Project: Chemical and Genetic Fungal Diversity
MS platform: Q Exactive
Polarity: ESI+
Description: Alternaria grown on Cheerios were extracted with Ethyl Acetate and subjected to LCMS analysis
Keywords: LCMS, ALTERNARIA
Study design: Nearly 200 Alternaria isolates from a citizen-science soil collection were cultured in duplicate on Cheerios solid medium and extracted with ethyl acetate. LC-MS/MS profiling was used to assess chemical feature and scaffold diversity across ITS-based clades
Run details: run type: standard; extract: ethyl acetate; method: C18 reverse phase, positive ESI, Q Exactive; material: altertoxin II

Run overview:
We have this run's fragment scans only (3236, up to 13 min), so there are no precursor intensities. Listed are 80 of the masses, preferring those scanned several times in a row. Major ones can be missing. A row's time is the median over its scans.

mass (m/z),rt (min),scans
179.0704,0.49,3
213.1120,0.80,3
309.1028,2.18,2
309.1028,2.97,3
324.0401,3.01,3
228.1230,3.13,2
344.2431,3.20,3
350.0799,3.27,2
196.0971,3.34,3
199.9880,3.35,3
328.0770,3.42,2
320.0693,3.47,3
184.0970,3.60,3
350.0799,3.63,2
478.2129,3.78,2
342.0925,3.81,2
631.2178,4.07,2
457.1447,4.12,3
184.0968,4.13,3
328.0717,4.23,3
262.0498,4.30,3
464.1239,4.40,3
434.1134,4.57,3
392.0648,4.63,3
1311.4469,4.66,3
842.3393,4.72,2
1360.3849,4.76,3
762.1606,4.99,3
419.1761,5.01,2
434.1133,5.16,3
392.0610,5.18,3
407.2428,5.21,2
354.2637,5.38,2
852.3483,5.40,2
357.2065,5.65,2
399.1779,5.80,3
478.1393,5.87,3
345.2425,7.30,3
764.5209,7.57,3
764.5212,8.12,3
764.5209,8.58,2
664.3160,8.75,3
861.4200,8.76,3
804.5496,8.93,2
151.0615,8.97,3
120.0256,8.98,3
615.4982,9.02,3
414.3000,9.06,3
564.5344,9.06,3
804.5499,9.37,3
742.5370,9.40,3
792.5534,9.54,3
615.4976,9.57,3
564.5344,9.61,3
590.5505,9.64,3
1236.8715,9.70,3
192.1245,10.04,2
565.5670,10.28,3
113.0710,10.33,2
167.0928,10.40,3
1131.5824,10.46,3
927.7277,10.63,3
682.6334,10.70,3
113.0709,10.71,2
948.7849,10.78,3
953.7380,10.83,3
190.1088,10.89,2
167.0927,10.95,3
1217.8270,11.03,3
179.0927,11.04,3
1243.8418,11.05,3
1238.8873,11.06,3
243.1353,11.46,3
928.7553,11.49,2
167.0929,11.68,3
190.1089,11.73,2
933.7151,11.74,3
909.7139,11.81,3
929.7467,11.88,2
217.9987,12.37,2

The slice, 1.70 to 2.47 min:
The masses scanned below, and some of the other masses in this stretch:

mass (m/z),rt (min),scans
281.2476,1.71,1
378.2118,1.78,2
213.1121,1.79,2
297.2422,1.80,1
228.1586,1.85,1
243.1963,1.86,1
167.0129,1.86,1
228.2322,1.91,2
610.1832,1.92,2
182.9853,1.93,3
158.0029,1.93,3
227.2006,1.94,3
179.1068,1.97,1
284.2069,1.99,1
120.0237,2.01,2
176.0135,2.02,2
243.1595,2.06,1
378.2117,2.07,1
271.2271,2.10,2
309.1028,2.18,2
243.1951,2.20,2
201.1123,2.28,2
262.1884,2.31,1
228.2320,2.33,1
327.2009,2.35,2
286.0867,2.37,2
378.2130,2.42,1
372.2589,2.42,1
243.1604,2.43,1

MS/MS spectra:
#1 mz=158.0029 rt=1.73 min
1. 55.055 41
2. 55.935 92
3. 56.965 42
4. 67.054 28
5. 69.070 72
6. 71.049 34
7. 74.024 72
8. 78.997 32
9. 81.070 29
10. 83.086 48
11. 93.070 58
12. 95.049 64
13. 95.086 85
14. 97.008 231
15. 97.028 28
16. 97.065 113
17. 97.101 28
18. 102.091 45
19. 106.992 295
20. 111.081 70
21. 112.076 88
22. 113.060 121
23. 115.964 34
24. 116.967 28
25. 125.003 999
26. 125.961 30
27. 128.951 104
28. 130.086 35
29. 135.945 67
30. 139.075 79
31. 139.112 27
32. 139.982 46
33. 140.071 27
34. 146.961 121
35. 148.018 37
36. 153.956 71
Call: Not annotated.

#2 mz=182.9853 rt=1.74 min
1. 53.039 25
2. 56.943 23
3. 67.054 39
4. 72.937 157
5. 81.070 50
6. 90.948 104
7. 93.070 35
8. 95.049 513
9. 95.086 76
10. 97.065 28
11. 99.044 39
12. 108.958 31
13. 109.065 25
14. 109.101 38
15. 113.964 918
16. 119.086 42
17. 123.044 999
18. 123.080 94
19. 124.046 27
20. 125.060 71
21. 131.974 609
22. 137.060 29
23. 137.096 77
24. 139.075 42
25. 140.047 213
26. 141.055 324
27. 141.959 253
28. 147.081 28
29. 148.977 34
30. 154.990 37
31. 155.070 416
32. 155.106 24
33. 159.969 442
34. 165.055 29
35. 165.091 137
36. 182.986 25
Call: Probably not a sample metabolite as such: iron adduct ion, FeC5H7N2O2+.

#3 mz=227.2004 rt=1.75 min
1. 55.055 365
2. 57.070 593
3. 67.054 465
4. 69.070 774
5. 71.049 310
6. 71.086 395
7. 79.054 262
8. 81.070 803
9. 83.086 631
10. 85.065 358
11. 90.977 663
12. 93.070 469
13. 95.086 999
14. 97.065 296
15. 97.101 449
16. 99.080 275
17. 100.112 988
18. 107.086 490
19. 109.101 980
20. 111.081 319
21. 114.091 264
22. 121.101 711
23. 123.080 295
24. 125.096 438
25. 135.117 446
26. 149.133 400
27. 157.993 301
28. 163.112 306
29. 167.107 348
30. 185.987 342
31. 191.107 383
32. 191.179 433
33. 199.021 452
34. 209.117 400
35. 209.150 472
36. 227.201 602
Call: C14H27O2+; most likely C14H26O2 as [M+H]+. No structure assigned.
Peak assignments: 55.055 C4H7+; 57.070 C4H9+; 67.054 C5H7+; 69.070 C5H9+; 71.049 C4H7O+; 71.086 C5H11+; 79.054 C6H7+; 81.070 C6H9+; 83.086 C6H11+; 85.065 C5H9O+; 93.070 C7H9+; 95.086 C7H11+; 97.065 C6H9O+; 97.101 C7H13+; 99.080 C6H11O+; 107.086 C8H11+; 109.101 C8H13+; 111.081 C7H11O+; 121.101 C9H13+; 123.080 C8H11O+; 125.096 C8H13O+; 149.133 C11H17+; 191.179 C14H23+ (loss of 2 H2O); 227.201 C14H27O2+ precursor

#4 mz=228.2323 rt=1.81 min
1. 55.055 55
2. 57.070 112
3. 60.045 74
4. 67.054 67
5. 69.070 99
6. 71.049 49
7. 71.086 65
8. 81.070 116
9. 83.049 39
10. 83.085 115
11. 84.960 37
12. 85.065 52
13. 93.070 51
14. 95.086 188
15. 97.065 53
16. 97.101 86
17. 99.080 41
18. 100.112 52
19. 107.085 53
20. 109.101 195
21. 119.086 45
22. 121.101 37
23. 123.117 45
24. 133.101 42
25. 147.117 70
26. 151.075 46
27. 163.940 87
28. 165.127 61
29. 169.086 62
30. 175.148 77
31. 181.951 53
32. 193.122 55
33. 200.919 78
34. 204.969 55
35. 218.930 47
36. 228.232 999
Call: Ion formula probably C14H30NO+.
Possible structures for C14H29NO [M+H]+ (probability): Tetradecanamide, CCCCCCCCCCCCCC(N)=O: 0.10; other: 0.90
Peak assignments: 55.055 C4H7+; 57.070 C4H9+; 60.045 C2H6NO+; 67.054 C5H7+; 69.070 C5H9+; 71.049 C4H7O+; 71.086 C5H11+; 81.070 C6H9+; 83.049 C5H7O+; 83.085 C6H11+; 85.065 C5H9O+; 93.070 C7H9+; 95.086 C7H11+; 97.065 C6H9O+; 97.101 C7H13+; 99.080 C6H11O+; 100.112 C6H14N+; 107.085 C8H11+; 109.101 C8H13+; 121.101 C9H13+; 123.117 C9H15+; 228.232 C14H30NO+ precursor

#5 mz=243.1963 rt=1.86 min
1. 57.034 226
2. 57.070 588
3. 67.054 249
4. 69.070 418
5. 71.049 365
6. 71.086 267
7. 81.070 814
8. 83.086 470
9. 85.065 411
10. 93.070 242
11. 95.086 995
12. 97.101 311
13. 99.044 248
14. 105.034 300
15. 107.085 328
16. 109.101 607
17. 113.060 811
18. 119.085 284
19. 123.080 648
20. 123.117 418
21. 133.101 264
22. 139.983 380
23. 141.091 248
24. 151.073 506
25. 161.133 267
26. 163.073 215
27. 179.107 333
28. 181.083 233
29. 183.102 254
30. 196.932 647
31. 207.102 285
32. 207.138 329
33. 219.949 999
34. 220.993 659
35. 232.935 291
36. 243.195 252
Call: C14H27O3+; most likely C14H26O3 as [M+H]+. No structure assigned.
Peak assignments: 57.034 C3H5O+; 57.070 C4H9+; 67.054 C5H7+; 69.070 C5H9+; 71.049 C4H7O+; 71.086 C5H11+; 81.070 C6H9+; 83.086 C6H11+; 85.065 C5H9O+; 93.070 C7H9+; 95.086 C7H11+; 97.101 C7H13+; 99.044 C5H7O2+; 107.085 C8H11+; 109.101 C8H13+; 113.060 C6H9O2+; 119.085 C9H11+; 123.080 C8H11O+; 123.117 C9H15+; 133.101 C10H13+; 141.091 C8H13O2+; 161.133 C12H17+; 243.195 C14H27O3+ precursor

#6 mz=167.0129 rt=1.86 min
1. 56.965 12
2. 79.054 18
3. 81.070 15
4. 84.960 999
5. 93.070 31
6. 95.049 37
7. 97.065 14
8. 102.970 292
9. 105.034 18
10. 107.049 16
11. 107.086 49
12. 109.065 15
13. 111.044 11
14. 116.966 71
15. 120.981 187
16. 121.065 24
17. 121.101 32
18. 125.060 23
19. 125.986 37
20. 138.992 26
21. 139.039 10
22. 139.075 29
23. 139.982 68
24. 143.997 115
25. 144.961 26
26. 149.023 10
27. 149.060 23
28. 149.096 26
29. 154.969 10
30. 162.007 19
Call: Reads as inorganic or metal-containing ion.

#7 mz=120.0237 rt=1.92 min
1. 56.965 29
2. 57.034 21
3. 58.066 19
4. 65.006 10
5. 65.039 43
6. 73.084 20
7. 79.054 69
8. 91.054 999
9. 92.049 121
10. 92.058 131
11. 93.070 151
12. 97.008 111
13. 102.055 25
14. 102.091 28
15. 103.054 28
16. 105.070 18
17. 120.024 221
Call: Unknown.

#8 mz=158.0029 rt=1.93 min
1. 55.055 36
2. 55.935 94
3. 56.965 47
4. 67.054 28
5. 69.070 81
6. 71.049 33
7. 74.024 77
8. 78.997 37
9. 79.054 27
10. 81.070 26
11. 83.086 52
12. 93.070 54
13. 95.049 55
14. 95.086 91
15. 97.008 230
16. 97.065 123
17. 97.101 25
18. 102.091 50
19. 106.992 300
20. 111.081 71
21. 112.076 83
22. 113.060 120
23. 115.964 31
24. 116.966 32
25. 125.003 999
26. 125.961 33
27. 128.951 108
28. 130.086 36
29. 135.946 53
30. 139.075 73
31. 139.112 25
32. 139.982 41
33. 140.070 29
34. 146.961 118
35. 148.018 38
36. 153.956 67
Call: Not annotated.

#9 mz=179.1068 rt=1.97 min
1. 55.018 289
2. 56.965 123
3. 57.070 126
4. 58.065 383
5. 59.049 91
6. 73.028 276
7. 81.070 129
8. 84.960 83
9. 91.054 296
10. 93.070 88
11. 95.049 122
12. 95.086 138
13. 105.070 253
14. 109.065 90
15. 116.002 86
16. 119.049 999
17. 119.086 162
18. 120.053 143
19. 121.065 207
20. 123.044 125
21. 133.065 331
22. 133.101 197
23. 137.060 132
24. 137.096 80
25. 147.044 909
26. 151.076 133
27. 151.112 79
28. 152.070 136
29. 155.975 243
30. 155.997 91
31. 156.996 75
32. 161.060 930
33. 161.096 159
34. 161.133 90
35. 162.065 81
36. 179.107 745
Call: Composition C11H15O2+; not identified further.
Peak assignments: 55.018 C3H3O+; 57.070 C4H9+; 59.049 C3H7O+; 73.028 C3H5O2+; 81.070 C6H9+ (loss of C5H6O2); 91.054 C7H7+ (loss of C4H8O2); 93.070 C7H9+ (loss of C4H6O2); 95.049 C6H7O+ (loss of C5H8O); 95.086 C7H11+ (loss of C4H4O2); 105.070 C8H9+ (loss of C3H6O2); 109.065 C7H9O+ (loss of C4H6O); 119.049 C8H7O+ (loss of C3H8O); 119.086 C9H11+ (loss of C2H4O2); 121.065 C8H9O+ (loss of C3H6O); 123.044 C7H7O2+ (loss of C4H8); 133.065 C9H9O+ (loss of C2H6O); 133.101 C10H13+ (loss of CH2O2); 137.060 C8H9O2+ (loss of C3H6); 137.096 C9H13O+ (loss of C2H2O); 151.076 C9H11O2+ (loss of C2H4); 151.112 C10H15O+ (loss of CO); 161.096 C11H13O+ (loss of H2O); 179.107 C11H15O2+ precursor

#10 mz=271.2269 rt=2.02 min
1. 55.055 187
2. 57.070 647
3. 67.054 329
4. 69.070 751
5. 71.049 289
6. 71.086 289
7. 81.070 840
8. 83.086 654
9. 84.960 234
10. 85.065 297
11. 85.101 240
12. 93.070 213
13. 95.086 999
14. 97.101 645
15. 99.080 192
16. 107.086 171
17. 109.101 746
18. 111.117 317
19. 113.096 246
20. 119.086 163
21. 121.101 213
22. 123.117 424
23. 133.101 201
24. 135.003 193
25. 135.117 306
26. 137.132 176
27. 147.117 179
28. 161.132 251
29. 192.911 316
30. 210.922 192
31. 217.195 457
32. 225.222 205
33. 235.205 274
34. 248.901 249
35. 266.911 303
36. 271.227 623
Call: Level 3: related to the [M+H-H2O]+ ion of 8-hydroxy-8-(3-octyloxiran-2-yl)octanoic acid, CCCCCCCCC1OC1C(O)CCCCCCC(=O)O, with -C2H2 (-26.0157 Da). That gives C16H31O3+. The scaffold is a hypothesis.
Peak assignments: 55.055 C4H7+; 57.070 C4H9+; 67.054 C5H7+; 69.070 C5H9+; 71.049 C4H7O+; 71.086 C5H11+; 81.070 C6H9+; 83.086 C6H11+; 85.065 C5H9O+; 85.101 C6H13+; 93.070 C7H9+; 95.086 C7H11+; 97.101 C7H13+; 99.080 C6H11O+; 107.086 C8H11+; 109.101 C8H13+; 111.117 C8H15+; 119.086 C9H11+; 121.101 C9H13+; 123.117 C9H15+; 133.101 C10H13+; 135.117 C10H15+; 137.132 C10H17+; 147.117 C11H15+; 217.195 C16H25+ (loss of 3 H2O); 225.222 C15H29O+ (loss of CH2O2); 235.205 C16H27O+ (loss of 2 H2O); 271.227 C16H31O3+ precursor

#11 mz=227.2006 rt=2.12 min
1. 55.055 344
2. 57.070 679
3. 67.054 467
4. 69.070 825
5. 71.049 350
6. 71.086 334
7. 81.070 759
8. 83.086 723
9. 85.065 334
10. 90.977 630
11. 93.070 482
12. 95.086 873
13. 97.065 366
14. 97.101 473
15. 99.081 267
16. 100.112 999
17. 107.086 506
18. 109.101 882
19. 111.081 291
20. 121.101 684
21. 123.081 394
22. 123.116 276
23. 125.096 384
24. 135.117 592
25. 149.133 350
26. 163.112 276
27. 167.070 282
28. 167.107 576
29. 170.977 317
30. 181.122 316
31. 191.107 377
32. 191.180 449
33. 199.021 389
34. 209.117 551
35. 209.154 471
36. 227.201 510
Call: C14H27O2+; most likely C14H26O2 as [M+H]+. No structure assigned.
Peak assignments: 55.055 C4H7+; 57.070 C4H9+; 67.054 C5H7+; 69.070 C5H9+; 71.049 C4H7O+; 71.086 C5H11+; 81.070 C6H9+; 83.086 C6H11+; 85.065 C5H9O+; 93.070 C7H9+; 95.086 C7H11+; 97.065 C6H9O+; 97.101 C7H13+; 99.081 C6H11O+; 107.086 C8H11+; 109.101 C8H13+; 111.081 C7H11O+; 121.101 C9H13+; 123.081 C8H11O+; 123.116 C9H15+; 125.096 C8H13O+; 149.133 C11H17+; 191.180 C14H23+ (loss of 2 H2O); 227.201 C14H27O2+ precursor

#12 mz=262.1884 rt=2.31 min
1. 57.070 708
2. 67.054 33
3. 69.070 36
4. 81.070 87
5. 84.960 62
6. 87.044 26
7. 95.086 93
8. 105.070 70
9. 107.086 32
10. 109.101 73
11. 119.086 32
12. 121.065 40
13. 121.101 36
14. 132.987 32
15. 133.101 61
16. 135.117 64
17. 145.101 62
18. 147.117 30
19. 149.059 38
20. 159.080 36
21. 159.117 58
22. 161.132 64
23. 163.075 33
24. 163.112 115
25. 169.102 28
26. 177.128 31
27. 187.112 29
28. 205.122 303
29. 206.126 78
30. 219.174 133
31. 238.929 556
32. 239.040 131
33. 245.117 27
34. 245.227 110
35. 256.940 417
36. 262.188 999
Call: Ion formula probably C17H25O2+. What was isolated is the M+1 isotope of that ion.

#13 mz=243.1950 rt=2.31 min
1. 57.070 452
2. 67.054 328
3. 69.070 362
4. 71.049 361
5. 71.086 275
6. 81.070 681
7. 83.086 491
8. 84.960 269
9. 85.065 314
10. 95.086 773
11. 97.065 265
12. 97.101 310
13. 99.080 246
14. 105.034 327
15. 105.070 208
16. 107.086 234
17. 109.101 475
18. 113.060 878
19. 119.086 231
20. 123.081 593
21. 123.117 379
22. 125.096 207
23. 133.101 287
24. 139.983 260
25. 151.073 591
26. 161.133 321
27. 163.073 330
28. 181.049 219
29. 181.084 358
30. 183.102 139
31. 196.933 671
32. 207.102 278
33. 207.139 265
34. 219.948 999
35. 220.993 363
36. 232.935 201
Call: C14H27O3+; most likely C14H26O3 as [M+H]+. No structure assigned.
Peak assignments: 57.070 C4H9+; 67.054 C5H7+; 69.070 C5H9+; 71.049 C4H7O+; 71.086 C5H11+; 81.070 C6H9+; 83.086 C6H11+; 85.065 C5H9O+; 95.086 C7H11+; 97.065 C6H9O+; 97.101 C7H13+; 99.080 C6H11O+; 105.070 C8H9+; 107.086 C8H11+; 109.101 C8H13+; 113.060 C6H9O2+; 119.086 C9H11+; 123.081 C8H11O+; 123.117 C9H15+; 125.096 C8H13O+; 133.101 C10H13+; 161.133 C12H17+

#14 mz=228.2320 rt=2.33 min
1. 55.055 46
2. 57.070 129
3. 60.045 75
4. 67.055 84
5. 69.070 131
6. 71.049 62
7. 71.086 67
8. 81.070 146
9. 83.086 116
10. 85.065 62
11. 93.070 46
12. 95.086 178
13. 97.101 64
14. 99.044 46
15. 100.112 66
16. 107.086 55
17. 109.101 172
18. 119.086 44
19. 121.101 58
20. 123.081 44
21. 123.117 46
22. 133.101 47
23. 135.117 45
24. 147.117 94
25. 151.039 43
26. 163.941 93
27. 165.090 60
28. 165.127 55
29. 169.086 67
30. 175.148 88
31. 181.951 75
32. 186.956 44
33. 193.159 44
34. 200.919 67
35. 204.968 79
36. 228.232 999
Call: Ion formula probably C14H30NO+.
Peak assignments: 55.055 C4H7+; 57.070 C4H9+; 60.045 C2H6NO+; 67.055 C5H7+; 69.070 C5H9+; 71.049 C4H7O+; 71.086 C5H11+; 81.070 C6H9+; 83.086 C6H11+; 85.065 C5H9O+; 93.070 C7H9+; 95.086 C7H11+; 97.101 C7H13+; 100.112 C6H14N+; 107.086 C8H11+; 109.101 C8H13+; 121.101 C9H13+; 123.117 C9H15+; 228.232 C14H30NO+ precursor

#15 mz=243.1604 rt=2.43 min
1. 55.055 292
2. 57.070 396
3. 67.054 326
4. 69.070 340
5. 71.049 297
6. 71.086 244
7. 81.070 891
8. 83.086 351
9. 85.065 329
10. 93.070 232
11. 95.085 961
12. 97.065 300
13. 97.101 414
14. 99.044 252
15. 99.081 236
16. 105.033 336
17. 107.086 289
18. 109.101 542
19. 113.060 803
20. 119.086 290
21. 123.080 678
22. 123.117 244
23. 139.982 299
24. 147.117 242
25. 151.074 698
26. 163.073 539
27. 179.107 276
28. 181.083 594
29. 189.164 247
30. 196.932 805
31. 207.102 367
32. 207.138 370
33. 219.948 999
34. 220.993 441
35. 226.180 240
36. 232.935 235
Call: C13H23O4+; most likely C13H22O4 as [M+H]+. No structure assigned.
Peak assignments: 55.055 C4H7+; 57.070 C4H9+; 67.054 C5H7+; 69.070 C5H9+; 71.049 C4H7O+; 71.086 C5H11+; 81.070 C6H9+; 83.086 C6H11+; 85.065 C5H9O+; 93.070 C7H9+; 95.085 C7H11+; 97.065 C6H9O+; 97.101 C7H13+; 99.044 C5H7O2+; 99.081 C6H11O+; 105.033 C7H5O+; 107.086 C8H11+; 109.101 C8H13+; 113.060 C6H9O2+; 119.086 C9H11+; 123.080 C8H11O+; 123.117 C9H15+; 147.117 C11H15+; 179.107 C11H15O2+; 207.138 C13H19O2+ (loss of 2 H2O)

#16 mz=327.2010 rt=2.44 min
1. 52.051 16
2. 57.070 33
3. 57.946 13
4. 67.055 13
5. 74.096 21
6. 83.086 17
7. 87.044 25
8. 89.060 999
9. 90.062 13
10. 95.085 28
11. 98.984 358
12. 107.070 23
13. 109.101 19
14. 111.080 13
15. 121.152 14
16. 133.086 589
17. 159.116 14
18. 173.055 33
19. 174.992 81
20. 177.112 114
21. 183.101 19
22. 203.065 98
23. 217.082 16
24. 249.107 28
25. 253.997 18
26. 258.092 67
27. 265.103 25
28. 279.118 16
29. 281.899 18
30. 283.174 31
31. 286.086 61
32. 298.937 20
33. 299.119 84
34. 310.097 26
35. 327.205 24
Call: Likely heptaethylene glycol, OCCOCCOCCOCCOCCOCCOCCO (C14H30O8, [M+H]+). Class: Organooxygen compounds. This scan alone may not settle the call.
Possible structures for C14H30O8 [M+H]+ (probability): heptaethylene glycol, OCCOCCOCCOCCOCCOCCOCCO: 0.89; other: 0.11
Peak assignments: 89.060 C4H9O2+ (piece *CCOCCO); 133.086 C6H13O3+ (piece *CCOCCOCCO); 177.112 C8H17O4+ (piece *CCOCCOCCOCCO); 327.205 C14H31O8+ precursor

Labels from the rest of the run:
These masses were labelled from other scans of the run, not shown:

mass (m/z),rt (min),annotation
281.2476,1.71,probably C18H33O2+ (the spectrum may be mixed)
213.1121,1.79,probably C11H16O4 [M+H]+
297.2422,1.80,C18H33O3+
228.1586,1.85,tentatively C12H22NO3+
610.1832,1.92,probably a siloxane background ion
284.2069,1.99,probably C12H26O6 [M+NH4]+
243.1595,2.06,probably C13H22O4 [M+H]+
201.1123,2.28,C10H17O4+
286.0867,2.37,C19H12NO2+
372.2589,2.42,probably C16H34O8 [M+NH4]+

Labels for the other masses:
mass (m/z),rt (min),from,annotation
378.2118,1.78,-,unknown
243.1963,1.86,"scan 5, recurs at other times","probably C14H26O3 [M+H]+ (perhaps background, or a peak's tail)"
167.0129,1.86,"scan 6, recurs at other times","probably an inorganic or metal-containing ion (perhaps background, or a peak's tail)"
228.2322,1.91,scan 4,tentatively C14H30NO+
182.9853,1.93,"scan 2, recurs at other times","probably an iron adduct ion (perhaps background, or a peak's tail)"
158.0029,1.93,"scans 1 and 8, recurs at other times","unknown (perhaps background, or a peak's tail)"
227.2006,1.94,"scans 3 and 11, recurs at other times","probably C14H26O2 [M+H]+ (perhaps background, or a peak's tail)"
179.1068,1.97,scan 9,C11H15O2+
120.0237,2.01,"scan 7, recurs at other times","unknown (perhaps background, or a peak's tail)"
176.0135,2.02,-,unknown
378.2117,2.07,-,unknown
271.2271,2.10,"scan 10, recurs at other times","C16H31O3+ (perhaps background, or a peak's tail)"
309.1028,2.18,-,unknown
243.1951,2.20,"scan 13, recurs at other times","probably C14H26O3 [M+H]+ (perhaps background, or a peak's tail)"
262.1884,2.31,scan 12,perhaps an isotope peak of C17H25O2+
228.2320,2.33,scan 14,tentatively C14H30NO+
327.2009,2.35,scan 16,"likely heptaethylene glycol, C14H30O8 [M+H]+, usually a lab contaminant"
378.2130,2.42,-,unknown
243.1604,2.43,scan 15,probably C13H22O4 [M+H]+